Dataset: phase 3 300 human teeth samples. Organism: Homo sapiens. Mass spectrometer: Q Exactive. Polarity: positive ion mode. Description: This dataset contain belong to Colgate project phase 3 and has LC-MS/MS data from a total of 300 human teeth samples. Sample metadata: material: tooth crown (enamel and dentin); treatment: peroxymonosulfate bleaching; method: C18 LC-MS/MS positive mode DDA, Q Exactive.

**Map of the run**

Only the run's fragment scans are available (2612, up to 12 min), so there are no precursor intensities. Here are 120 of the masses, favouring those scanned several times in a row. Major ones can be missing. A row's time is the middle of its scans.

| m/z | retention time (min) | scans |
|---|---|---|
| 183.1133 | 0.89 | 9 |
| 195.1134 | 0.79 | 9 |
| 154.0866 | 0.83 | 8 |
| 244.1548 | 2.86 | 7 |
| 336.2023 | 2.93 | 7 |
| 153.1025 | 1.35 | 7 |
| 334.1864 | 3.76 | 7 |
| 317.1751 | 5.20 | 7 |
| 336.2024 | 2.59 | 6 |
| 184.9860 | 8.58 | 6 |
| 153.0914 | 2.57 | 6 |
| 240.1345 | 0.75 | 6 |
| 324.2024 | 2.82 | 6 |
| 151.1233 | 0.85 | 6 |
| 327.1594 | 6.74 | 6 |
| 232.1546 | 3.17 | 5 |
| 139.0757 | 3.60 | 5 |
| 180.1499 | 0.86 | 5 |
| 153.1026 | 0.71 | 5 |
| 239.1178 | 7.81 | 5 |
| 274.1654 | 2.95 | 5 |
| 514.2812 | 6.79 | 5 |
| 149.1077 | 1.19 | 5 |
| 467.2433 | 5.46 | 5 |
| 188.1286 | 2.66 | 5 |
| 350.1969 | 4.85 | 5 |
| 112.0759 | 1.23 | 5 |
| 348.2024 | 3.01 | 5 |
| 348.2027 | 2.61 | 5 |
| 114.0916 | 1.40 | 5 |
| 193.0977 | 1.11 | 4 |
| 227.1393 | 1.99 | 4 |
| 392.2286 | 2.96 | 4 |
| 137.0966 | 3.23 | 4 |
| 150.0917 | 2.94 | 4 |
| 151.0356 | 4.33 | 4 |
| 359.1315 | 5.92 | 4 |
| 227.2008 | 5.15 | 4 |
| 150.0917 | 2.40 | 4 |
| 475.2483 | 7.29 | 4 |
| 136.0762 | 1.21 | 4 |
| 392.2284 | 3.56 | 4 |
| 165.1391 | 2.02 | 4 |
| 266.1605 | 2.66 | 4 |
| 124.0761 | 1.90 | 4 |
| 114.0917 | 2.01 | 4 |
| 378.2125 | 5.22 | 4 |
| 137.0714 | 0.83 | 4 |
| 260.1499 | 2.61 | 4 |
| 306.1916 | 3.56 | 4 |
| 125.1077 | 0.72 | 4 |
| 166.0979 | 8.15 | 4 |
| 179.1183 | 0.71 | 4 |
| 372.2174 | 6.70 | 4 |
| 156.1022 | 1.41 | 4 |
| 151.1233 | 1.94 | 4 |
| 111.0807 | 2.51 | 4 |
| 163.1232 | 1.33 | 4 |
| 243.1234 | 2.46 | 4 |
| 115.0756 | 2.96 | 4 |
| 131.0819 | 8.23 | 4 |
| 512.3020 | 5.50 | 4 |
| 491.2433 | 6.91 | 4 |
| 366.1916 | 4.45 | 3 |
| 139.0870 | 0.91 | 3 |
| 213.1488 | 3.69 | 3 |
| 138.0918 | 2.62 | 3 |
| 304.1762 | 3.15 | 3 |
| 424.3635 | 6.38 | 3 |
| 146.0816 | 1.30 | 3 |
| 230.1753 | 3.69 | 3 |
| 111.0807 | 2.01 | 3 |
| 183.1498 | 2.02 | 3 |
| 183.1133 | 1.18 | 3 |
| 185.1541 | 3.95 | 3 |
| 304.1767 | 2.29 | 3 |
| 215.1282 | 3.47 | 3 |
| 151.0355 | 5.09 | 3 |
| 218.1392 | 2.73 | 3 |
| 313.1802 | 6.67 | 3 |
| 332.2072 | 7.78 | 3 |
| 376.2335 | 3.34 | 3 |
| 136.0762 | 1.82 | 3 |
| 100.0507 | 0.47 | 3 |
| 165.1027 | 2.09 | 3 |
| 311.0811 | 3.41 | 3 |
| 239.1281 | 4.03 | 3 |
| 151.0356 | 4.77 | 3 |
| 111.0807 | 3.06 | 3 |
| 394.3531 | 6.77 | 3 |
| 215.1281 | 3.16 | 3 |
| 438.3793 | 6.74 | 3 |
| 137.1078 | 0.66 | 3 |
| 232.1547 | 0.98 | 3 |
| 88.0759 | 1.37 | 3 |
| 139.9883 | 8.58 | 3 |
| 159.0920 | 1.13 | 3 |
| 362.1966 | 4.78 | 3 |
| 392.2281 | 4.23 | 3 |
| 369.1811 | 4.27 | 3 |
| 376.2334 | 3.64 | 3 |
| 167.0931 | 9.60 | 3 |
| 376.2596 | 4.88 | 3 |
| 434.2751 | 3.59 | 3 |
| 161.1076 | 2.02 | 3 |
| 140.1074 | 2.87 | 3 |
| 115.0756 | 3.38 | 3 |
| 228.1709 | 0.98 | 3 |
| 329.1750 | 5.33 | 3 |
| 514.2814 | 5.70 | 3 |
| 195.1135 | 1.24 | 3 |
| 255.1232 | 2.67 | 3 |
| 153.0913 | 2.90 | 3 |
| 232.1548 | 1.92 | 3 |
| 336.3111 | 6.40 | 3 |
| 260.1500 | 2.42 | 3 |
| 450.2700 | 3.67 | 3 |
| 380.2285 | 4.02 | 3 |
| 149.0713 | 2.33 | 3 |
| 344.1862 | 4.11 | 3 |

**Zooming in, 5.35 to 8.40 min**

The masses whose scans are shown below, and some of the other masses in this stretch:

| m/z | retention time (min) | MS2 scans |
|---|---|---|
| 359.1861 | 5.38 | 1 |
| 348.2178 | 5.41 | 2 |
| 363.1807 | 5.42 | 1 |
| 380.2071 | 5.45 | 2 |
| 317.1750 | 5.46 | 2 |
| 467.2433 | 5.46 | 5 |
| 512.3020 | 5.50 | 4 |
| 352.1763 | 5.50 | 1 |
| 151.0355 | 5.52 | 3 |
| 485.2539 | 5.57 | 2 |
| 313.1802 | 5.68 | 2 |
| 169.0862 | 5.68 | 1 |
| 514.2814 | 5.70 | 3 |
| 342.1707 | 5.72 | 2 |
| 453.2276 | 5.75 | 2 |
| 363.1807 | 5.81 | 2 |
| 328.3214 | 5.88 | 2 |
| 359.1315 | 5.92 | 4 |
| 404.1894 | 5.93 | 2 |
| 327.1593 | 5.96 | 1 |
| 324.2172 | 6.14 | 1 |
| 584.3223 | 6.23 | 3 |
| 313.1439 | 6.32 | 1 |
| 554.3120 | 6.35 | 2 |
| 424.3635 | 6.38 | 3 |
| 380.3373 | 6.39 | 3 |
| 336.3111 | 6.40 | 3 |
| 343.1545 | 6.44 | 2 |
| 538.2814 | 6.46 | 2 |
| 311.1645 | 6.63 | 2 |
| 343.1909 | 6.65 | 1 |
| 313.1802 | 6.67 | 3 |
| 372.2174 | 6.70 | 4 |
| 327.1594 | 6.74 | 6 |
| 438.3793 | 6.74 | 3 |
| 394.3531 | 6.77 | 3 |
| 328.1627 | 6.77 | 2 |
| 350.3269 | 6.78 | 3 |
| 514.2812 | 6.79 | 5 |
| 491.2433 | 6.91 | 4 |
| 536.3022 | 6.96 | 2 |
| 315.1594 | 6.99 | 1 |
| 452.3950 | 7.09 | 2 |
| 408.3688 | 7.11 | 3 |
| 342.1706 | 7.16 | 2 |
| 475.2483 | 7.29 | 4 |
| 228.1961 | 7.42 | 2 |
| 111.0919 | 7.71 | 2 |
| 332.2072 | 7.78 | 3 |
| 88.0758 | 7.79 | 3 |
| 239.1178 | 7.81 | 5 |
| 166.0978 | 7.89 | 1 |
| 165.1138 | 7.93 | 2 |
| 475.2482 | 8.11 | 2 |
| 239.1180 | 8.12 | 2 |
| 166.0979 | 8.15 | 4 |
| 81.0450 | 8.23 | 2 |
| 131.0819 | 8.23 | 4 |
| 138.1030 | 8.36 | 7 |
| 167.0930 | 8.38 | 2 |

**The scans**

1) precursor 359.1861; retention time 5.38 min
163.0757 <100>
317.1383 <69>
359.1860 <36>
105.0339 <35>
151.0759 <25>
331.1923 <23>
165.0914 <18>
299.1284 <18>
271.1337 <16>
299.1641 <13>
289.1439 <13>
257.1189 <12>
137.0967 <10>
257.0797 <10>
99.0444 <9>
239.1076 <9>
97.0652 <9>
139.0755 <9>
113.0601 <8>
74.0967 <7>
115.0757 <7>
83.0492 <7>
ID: Ion C21H27O5+, likely [M+H]+ of C21H26O5; structure open. (p = 0.93).
Annotated peaks: 359.1860 C21H27O5+ precursor; 331.1923 C20H27O4+; 317.1383 C18H21O5+; 299.1641 C19H23O3+; 299.1284 C18H19O4+; 289.1439 C17H21O4+; 271.1337 C17H19O3+; 257.1189 C16H17O3+; 239.1076 C16H15O2+; 165.0914 C10H13O2+; 163.0757 C10H11O2+; 151.0759 C9H11O2+; 139.0755 C8H11O2+; 137.0967 C9H13O+; 115.0757 C6H11O2+; 113.0601 C6H9O2+; 105.0339 C7H5O+; 99.0444 C5H7O2+; 97.0652 C6H9O+; 83.0492 C5H7O+

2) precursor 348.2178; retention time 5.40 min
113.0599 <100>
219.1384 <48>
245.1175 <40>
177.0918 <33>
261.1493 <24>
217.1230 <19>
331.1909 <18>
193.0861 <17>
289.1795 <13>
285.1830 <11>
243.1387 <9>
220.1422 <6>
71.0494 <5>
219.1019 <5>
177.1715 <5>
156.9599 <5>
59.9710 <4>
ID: Ion C20H30NO4+, likely [M+NH4]+ of C20H26O4; structure open. (p = 0.97).
Annotated peaks: 331.1909 C20H27O4+; 261.1493 C16H21O3+; 245.1175 C15H17O3+; 243.1387 C16H19O2+; 219.1384 C14H19O2+; 219.1019 C13H15O3+; 217.1230 C14H17O2+; 193.0861 C11H13O3+; 177.0918 C11H13O2+; 113.0599 C6H9O2+; 71.0494 C4H7O+

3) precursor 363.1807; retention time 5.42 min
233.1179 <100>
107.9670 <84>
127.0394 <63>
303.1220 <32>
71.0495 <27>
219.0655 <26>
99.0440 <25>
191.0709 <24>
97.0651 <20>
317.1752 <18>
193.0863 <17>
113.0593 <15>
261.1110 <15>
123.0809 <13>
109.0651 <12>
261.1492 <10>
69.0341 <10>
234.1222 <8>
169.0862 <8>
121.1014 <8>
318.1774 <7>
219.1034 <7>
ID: Ion C20H27O6+, likely [M+H]+ of C20H26O6; structure open. (p = 0.94).
Annotated peaks: 317.1752 C19H25O4+; 261.1492 C16H21O3+; 233.1179 C14H17O3+; 219.0655 C12H11O4+; 193.0863 C11H13O3+; 191.0709 C11H11O3+; 169.0862 C9H13O3+; 127.0394 C6H7O3+; 121.1014 C9H13+; 113.0593 C6H9O2+; 109.0651 C7H9O+; 99.0440 C5H7O2+; 97.0651 C6H9O+; 71.0495 C4H7O+; 69.0341 C4H5O+

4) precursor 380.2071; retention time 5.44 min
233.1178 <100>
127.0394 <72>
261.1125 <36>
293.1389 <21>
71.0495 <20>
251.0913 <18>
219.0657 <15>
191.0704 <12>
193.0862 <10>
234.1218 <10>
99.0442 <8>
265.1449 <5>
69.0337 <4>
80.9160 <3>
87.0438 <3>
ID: Elutes with scan 3, and together they fit one molecule, C20H26O6, as [M+H]+ there and [M+NH4]+ here. The ion is then C20H30NO6+.
Annotated peaks: 293.1389 C16H21O5+; 265.1449 C15H21O4+; 261.1125 C15H17O4+; 251.0913 C13H15O5+; 233.1178 C14H17O3+; 219.0657 C12H11O4+; 193.0862 C11H13O3+; 191.0704 C11H11O3+; 127.0394 C6H7O3+; 99.0442 C5H7O2+; 71.0495 C4H7O+; 69.0337 C4H5O+

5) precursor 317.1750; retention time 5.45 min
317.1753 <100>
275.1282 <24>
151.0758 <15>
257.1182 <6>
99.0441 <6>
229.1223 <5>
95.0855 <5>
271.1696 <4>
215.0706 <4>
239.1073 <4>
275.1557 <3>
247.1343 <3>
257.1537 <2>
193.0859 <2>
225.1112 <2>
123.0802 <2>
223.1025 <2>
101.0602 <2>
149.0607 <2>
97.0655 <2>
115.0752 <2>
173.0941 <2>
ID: Ion formula C19H25O4+; adduct and structure open. (p = 1.00).
Annotated peaks: 317.1753 C19H25O4+ precursor; 275.1282 C16H19O4+; 271.1696 C18H23O2+; 257.1537 C17H21O2+; 257.1182 C16H17O3+; 247.1343 C15H19O3+; 239.1073 C16H15O2+; 229.1223 C15H17O2+; 215.0706 C13H11O3+; 193.0859 C11H13O3+; 151.0758 C9H11O2+; 149.0607 C9H9O2+; 115.0752 C6H11O2+; 101.0602 C5H9O2+; 99.0441 C5H7O2+; 97.0655 C6H9O+; 95.0855 C7H11+

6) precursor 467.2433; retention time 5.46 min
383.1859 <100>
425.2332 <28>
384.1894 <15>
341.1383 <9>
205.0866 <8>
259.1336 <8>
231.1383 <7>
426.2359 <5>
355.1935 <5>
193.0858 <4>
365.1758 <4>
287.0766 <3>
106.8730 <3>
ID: Best ion formula, uncertain: C28H35O6+. (p = 0.84).
Annotated peaks: 425.2332 C26H33O5+; 383.1859 C23H27O5+; 341.1383 C20H21O5+; 259.1336 C16H19O3+; 231.1383 C15H19O2+; 205.0866 C12H13O3+; 193.0858 C11H13O3+

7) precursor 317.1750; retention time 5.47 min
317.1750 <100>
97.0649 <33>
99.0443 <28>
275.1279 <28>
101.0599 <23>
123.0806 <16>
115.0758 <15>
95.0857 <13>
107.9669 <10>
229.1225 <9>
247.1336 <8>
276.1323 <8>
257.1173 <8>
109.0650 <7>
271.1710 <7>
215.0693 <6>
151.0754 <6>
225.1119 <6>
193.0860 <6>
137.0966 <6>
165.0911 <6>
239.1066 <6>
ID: Ion formula C19H25O4+; adduct and structure open. (p = 0.97).
Annotated peaks: 317.1750 C19H25O4+ precursor; 275.1279 C16H19O4+; 257.1173 C16H17O3+; 247.1336 C15H19O3+; 239.1066 C16H15O2+; 229.1225 C15H17O2+; 225.1119 C12H17O4+; 193.0860 C11H13O3+; 165.0911 C10H13O2+; 151.0754 C9H11O2+; 137.0966 C9H13O+; 115.0758 C6H11O2+; 109.0650 C7H9O+; 101.0599 C5H9O2+; 99.0443 C5H7O2+; 97.0649 C6H9O+; 95.0857 C7H11+

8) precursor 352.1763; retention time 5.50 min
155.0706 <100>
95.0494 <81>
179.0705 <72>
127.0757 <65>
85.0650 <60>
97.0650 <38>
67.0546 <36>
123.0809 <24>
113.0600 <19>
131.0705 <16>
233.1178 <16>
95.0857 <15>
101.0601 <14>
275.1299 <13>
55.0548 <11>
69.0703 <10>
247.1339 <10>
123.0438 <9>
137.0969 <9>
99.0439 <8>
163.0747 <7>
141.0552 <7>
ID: Ion C18H26NO6+, likely [M+NH4]+ of C18H22O6; structure open. (p = 0.94).
Annotated peaks: 247.1339 C15H19O3+; 233.1178 C14H17O3+; 179.0705 C10H11O3+; 155.0706 C8H11O3+; 141.0552 C7H9O3+; 137.0969 C9H13O+; 131.0705 C6H11O3+; 127.0757 C7H11O2+; 123.0438 C7H7O2+; 113.0600 C6H9O2+; 101.0601 C5H9O2+; 99.0439 C5H7O2+; 97.0650 C6H9O+; 95.0857 C7H11+; 95.0494 C6H7O+; 85.0650 C5H9O+; 69.0703 C5H9+; 67.0546 C5H7+; 55.0548 C4H7+

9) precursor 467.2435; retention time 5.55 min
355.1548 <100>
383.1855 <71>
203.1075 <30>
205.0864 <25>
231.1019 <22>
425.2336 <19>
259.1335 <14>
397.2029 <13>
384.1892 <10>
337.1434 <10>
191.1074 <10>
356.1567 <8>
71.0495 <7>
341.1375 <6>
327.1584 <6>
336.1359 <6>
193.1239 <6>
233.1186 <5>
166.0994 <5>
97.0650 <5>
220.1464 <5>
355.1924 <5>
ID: Ion formula C28H35O6+; adduct and structure open. (p = 0.91).
Annotated peaks: 425.2336 C26H33O5+; 397.2029 C24H29O5+; 383.1855 C23H27O5+; 355.1924 C22H27O4+; 355.1548 C21H23O5+; 337.1434 C21H21O4+; 259.1335 C16H19O3+; 233.1186 C14H17O3+; 231.1019 C14H15O3+; 205.0864 C12H13O3+; 203.1075 C13H15O2+; 191.1074 C12H15O2+; 97.0650 C6H9O+; 71.0495 C4H7O+

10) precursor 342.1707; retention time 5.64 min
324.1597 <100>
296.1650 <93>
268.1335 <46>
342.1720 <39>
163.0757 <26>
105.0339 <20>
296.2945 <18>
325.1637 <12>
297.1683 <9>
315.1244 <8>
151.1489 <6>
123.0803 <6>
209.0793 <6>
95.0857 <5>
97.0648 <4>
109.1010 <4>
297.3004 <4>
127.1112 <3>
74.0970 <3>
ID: Ion formula C20H24NO4+; adduct and structure open. (p = 1.00).
Annotated peaks: 342.1720 C20H24NO4+ precursor; 324.1597 C20H22NO3+; 296.1650 C19H22NO2+; 268.1335 C17H18NO2+; 163.0757 C10H11O2+; 151.1489 C11H19+; 105.0339 C7H5O+; 97.0648 C6H9O+; 95.0857 C7H11+

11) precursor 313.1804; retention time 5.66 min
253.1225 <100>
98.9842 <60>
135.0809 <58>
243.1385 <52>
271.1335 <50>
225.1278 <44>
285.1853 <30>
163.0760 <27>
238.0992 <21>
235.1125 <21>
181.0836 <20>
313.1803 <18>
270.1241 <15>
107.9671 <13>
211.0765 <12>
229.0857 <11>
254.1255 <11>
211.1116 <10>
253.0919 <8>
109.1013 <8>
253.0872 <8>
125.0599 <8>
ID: Ion C20H25O3+, likely [M+H]+ of C20H24O3; structure open. (p = 0.93).
Annotated peaks: 313.1803 C20H25O3+ precursor; 285.1853 C19H25O2+; 271.1335 C17H19O3+; 253.1225 C17H17O2+; 243.1385 C16H19O2+; 238.0992 C16H14O2+•; 235.1125 C17H15O+; 229.0857 C14H13O3+; 225.1278 C16H17O+; 211.1116 C15H15O+; 211.0765 C14H11O2+; 163.0760 C10H11O2+; 135.0809 C9H11O+; 125.0599 C7H9O2+; 109.1013 C8H13+

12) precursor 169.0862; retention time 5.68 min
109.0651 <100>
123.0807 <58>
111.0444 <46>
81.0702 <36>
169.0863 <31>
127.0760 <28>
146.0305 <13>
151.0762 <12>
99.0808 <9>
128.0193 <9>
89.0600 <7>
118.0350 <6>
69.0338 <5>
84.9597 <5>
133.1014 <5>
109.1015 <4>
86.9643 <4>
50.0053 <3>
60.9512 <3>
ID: Ion C9H13O3+, likely [M+H]+ of C9H12O3; structure open. (p = 0.95).
Possible structures for C9H12O3 [M+H]+ (probability): 3-methyl-2-(3-oxobutyl)-2H-furan-5-one, CC(=O)CCC1OC(=O)C=C1C (0.40); 3,5-dimethyl-5-(2-oxopropyl)furan-2-one, CC(=O)CC1(C)C=C(C)C(=O)O1 (0.10); CC(=O)CCC1=C(C)COC1=O (in silico) (0.05); other (0.45)
Annotated peaks: 169.0863 C9H13O3+ precursor; 151.0762 C9H11O2+; 127.0760 C7H11O2+; 111.0444 C6H7O2+; 109.0651 C7H9O+; 99.0808 C6H11O+; 89.0600 C4H9O2+; 81.0702 C6H9+; 69.0338 C4H5O+

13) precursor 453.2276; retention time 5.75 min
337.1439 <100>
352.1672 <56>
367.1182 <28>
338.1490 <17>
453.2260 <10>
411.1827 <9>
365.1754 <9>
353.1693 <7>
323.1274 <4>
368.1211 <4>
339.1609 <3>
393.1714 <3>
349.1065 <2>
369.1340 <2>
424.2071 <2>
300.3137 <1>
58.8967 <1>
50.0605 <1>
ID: Ion formula C27H33O6+; adduct and structure open. (p = 0.96).
Annotated peaks: 453.2260 C27H33O6+ precursor; 411.1827 C24H27O6+; 367.1182 C21H19O6+; 365.1754 C23H25O4+; 352.1672 C22H24O4+•; 337.1439 C21H21O4+

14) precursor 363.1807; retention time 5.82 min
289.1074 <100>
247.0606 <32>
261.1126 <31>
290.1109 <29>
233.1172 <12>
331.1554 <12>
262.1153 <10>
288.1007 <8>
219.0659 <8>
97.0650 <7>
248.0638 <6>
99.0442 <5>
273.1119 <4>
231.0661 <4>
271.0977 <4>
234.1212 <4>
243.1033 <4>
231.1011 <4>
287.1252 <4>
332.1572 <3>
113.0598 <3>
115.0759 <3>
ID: Ion C20H27O6+, likely [M+H]+ of C20H26O6; structure open. (p = 0.95).
Annotated peaks: 331.1554 C19H23O5+; 289.1074 C16H17O5+; 273.1119 C16H17O4+; 261.1126 C15H17O4+; 247.0606 C13H11O5+; 233.1172 C14H17O3+; 231.0661 C13H11O4+; 219.0659 C12H11O4+; 99.0442 C5H7O2+; 97.0650 C6H9O+

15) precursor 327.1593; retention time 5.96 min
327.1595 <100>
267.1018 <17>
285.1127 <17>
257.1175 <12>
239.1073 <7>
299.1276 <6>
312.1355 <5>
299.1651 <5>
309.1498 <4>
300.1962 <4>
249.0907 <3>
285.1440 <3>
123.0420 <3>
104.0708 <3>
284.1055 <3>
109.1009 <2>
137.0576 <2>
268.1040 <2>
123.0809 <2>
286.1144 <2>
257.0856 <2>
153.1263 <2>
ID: Ion formula C20H23O4+; adduct and structure open. (p = 1.00).
Annotated peaks: 327.1595 C20H23O4+ precursor; 312.1355 C19H20O4+•; 309.1498 C20H21O3+; 299.1651 C19H23O3+; 299.1276 C18H19O4+; 285.1127 C17H17O4+; 284.1055 C17H16O4+•; 267.1018 C17H15O3+; 257.1175 C16H17O3+; 249.0907 C17H13O2+; 239.1073 C16H15O2+; 109.1009 C8H13+

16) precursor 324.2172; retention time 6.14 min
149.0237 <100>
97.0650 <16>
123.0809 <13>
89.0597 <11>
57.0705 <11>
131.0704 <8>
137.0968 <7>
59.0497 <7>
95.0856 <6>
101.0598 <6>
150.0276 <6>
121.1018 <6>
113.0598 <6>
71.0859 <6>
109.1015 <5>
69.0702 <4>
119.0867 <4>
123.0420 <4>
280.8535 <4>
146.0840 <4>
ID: Ion formula C18H30NO4+; adduct and structure open. (p = 1.00). Likely class: Benzene and substituted derivatives.
Possible structures for C18H26O4 [M+NH4]+ (probability): Dipentyl phthalate, CCCCCOC(=O)c1ccccc1C(=O)OCCCCC (0.15); bis(2-methylbutan-2-yl) benzene-1,2-dicarboxylate, CCC(C)(C)OC(=O)c1ccccc1C(=O)OC(C)(C)CC (0.04); other (0.81)
Annotated peaks: 149.0237 C8H5O3+; 137.0968 C9H13O+; 131.0704 C6H11O3+; 121.1018 C9H13+; 119.0867 C9H11+; 113.0598 C6H9O2+; 109.1015 C8H13+; 101.0598 C5H9O2+; 97.0650 C6H9O+; 95.0856 C7H11+; 71.0859 C5H11+; 69.0702 C5H9+; 59.0497 C3H7O+; 57.0705 C4H9+

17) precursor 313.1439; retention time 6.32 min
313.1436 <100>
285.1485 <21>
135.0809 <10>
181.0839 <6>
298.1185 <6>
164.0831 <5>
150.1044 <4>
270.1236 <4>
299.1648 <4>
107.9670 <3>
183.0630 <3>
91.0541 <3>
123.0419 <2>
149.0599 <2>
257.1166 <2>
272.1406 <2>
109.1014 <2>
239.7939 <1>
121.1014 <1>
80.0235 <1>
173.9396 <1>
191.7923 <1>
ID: Ion formula C19H21O4+; adduct and structure open. (p = 0.99).
Annotated peaks: 313.1436 C19H21O4+ precursor; 285.1485 C18H21O3+; 164.0831 C10H12O2+•; 150.1044 C10H14O+•; 149.0599 C9H9O2+; 135.0809 C9H11O+; 121.1014 C9H13+; 109.1014 C8H13+; 91.0541 C7H7+

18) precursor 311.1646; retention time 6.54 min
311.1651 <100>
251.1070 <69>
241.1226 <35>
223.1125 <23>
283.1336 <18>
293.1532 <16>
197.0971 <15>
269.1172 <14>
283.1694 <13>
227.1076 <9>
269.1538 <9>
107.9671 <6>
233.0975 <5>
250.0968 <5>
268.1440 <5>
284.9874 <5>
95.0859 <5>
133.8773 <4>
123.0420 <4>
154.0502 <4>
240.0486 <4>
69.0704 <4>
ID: Ion formula C20H23O3+; adduct and structure open. (p = 1.00).
Annotated peaks: 311.1651 C20H23O3+ precursor; 283.1694 C19H23O2+; 283.1336 C18H19O3+; 269.1538 C18H21O2+; 269.1172 C17H17O3+; 251.1070 C17H15O2+; 241.1226 C16H17O2+; 233.0975 C17H13O+; 227.1076 C15H15O2+; 223.1125 C16H15O+; 197.0971 C14H13O+; 95.0859 C7H11+; 69.0704 C5H9+

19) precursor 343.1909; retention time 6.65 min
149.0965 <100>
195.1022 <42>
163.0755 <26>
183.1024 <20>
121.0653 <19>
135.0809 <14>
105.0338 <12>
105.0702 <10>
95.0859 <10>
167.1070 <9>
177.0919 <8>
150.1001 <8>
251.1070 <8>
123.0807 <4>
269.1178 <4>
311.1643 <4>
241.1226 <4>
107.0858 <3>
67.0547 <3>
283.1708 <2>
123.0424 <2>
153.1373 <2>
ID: Ion formula C21H27O4+; adduct and structure open. (p = 1.00).
Annotated peaks: 311.1643 C20H23O3+; 269.1178 C17H17O3+; 195.1022 C11H15O3+; 183.1024 C10H15O3+; 177.0919 C11H13O2+; 167.1070 C10H15O2+; 163.0755 C10H11O2+; 149.0965 C10H13O+; 135.0809 C9H11O+; 121.0653 C8H9O+; 105.0702 C8H9+; 105.0338 C7H5O+; 95.0859 C7H11+

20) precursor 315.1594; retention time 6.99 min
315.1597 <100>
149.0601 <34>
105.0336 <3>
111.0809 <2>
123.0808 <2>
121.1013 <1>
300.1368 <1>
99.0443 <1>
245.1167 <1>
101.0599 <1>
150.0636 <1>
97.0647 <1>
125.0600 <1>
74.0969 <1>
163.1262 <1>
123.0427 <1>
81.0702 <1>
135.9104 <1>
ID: Best ion formula, uncertain: C19H23O4+. (p = 0.58).
Annotated peaks: 315.1597 C19H23O4+ precursor; 149.0601 C9H9O2+; 121.1013 C9H13+; 111.0809 C7H11O+; 105.0336 C7H5O+

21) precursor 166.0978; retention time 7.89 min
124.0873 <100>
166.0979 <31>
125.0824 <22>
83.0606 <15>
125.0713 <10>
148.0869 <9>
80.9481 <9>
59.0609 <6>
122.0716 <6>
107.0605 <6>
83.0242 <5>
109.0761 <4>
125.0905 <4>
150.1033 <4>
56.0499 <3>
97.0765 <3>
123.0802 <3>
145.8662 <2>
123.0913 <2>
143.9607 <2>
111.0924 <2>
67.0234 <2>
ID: Ion formula C8H12N3O+; adduct and structure open. (p = 0.99).
Annotated peaks: 166.0979 C8H12N3O+ precursor; 148.0869 C8H10N3+; 125.0713 C6H9N2O+; 124.0873 C6H10N3+; 122.0716 C6H8N3+; 107.0605 C6H7N2+; 83.0606 C4H7N2+; 83.0242 C3H3N2O+; 59.0609 C2H7N2+

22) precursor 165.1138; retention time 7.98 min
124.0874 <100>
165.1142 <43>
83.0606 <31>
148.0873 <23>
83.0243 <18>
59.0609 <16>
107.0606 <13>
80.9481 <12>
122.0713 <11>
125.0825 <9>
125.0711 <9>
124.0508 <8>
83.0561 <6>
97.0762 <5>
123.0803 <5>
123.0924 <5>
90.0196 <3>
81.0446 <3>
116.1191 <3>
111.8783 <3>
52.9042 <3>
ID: Ion formula C8H13N4+; adduct and structure open. This scan alone may not settle the call. (p = 0.97).
Annotated peaks: 165.1142 C8H13N4+ precursor; 148.0873 C8H10N3+; 125.0825 C5H9N4+; 124.0874 C6H10N3+; 122.0713 C6H8N3+; 107.0606 C6H7N2+; 97.0762 C5H9N2+; 83.0606 C4H7N2+; 59.0609 C2H7N2+

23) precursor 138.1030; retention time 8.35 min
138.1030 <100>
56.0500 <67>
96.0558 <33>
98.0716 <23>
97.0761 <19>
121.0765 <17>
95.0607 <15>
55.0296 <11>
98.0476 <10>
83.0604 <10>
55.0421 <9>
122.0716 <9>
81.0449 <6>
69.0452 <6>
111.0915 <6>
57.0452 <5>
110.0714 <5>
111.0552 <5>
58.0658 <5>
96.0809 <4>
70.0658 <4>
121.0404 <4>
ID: Ion C7H12N3+, likely [M+H]+ of C7H11N3; structure open. (p = 0.83).
Annotated peaks: 138.1030 C7H12N3+ precursor; 122.0716 C6H8N3+; 121.0765 C7H9N2+; 111.0915 C6H11N2+; 110.0714 C5H8N3+; 98.0716 C4H8N3+; 97.0761 C5H9N2+; 96.0809 C6H10N+; 96.0558 C4H6N3+; 95.0607 C5H7N2+; 83.0604 C4H7N2+; 81.0449 C4H5N2+; 70.0658 C4H8N+; 69.0452 C3H5N2+; 58.0658 C3H8N+; 57.0452 C2H5N2+; 56.0500 C3H6N+; 55.0296 C2H3N2+

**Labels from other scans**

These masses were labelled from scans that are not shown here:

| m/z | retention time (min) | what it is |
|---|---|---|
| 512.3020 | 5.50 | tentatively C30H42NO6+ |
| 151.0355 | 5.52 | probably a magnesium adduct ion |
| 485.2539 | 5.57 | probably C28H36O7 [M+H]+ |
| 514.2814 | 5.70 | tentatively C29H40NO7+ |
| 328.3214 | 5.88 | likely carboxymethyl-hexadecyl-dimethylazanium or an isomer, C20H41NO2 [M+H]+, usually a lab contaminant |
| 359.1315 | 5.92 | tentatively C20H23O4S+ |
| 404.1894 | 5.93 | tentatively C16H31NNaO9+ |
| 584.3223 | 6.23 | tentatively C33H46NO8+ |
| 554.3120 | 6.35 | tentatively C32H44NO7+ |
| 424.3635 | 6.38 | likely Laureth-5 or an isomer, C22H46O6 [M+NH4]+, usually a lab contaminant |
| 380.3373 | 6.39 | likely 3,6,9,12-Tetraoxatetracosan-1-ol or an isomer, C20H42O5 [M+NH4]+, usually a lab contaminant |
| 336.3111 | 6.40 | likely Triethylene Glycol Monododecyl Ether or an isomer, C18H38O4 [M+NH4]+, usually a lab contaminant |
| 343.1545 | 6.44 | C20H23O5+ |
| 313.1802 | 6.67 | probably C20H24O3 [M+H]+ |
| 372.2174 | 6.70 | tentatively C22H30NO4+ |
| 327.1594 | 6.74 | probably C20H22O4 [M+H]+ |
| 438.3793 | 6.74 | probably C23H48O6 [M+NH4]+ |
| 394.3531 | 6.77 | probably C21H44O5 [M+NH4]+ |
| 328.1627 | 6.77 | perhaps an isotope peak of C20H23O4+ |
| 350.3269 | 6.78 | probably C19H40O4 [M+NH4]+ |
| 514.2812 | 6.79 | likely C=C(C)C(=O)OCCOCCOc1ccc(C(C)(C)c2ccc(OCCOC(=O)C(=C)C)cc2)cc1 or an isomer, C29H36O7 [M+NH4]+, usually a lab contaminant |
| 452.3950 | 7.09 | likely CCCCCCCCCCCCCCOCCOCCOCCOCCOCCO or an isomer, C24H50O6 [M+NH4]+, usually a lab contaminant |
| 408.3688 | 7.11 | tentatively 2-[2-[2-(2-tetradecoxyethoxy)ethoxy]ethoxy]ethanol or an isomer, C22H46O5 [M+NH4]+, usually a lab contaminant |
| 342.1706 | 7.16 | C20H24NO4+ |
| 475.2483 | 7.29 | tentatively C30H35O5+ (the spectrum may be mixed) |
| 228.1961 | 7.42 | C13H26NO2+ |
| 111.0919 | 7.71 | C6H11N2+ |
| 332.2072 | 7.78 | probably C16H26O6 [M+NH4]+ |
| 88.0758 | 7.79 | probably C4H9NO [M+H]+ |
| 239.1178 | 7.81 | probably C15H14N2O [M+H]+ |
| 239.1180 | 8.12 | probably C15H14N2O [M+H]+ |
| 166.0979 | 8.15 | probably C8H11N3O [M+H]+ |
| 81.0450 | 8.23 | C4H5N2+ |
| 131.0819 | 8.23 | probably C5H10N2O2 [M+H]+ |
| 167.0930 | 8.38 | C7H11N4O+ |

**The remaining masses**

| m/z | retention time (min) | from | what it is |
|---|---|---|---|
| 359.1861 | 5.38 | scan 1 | probably C21H26O5 [M+H]+ |
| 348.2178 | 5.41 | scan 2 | probably C20H26O4 [M+NH4]+ |
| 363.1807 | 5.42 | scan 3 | probably C20H26O6 [M+H]+ |
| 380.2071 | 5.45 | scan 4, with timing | probably [M+NH4]+ of the molecule that gives 363.1807 (C20H26O6) |
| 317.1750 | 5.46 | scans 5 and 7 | C19H25O4+ |
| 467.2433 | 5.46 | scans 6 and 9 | tentatively C28H35O6+ |
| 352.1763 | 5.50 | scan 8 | probably C18H22O6 [M+NH4]+ |
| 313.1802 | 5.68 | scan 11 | probably C20H24O3 [M+H]+ |
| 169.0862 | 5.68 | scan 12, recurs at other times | probably C9H12O3 [M+H]+ (perhaps background, or a peak's tail) |
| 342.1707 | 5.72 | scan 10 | C20H24NO4+ |
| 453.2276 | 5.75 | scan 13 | C27H33O6+ |
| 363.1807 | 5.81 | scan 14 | probably C20H26O6 [M+H]+ |
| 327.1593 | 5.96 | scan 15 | C20H23O4+ |
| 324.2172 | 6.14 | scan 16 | C18H30NO4+ |
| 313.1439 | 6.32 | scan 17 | C19H21O4+ |
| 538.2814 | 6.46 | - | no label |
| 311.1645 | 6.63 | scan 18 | C20H23O3+ |
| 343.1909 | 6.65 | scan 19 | C21H27O4+ |
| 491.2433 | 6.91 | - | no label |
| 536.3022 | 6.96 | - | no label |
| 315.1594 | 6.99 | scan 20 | tentatively C19H23O4+ |
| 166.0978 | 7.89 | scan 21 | C8H12N3O+ |
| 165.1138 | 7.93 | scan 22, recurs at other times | probably C8H13N4+ (perhaps background, or a peak's tail) |
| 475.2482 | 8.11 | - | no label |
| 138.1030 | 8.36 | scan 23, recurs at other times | probably C7H11N3 [M+H]+ (perhaps background, or a peak's tail) |

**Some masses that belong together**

- At 5.42 min, 2 masses probably come from one molecule, C20H26O6: 363.1807 [M+H]+ and 380.2071 [M+NH4]+.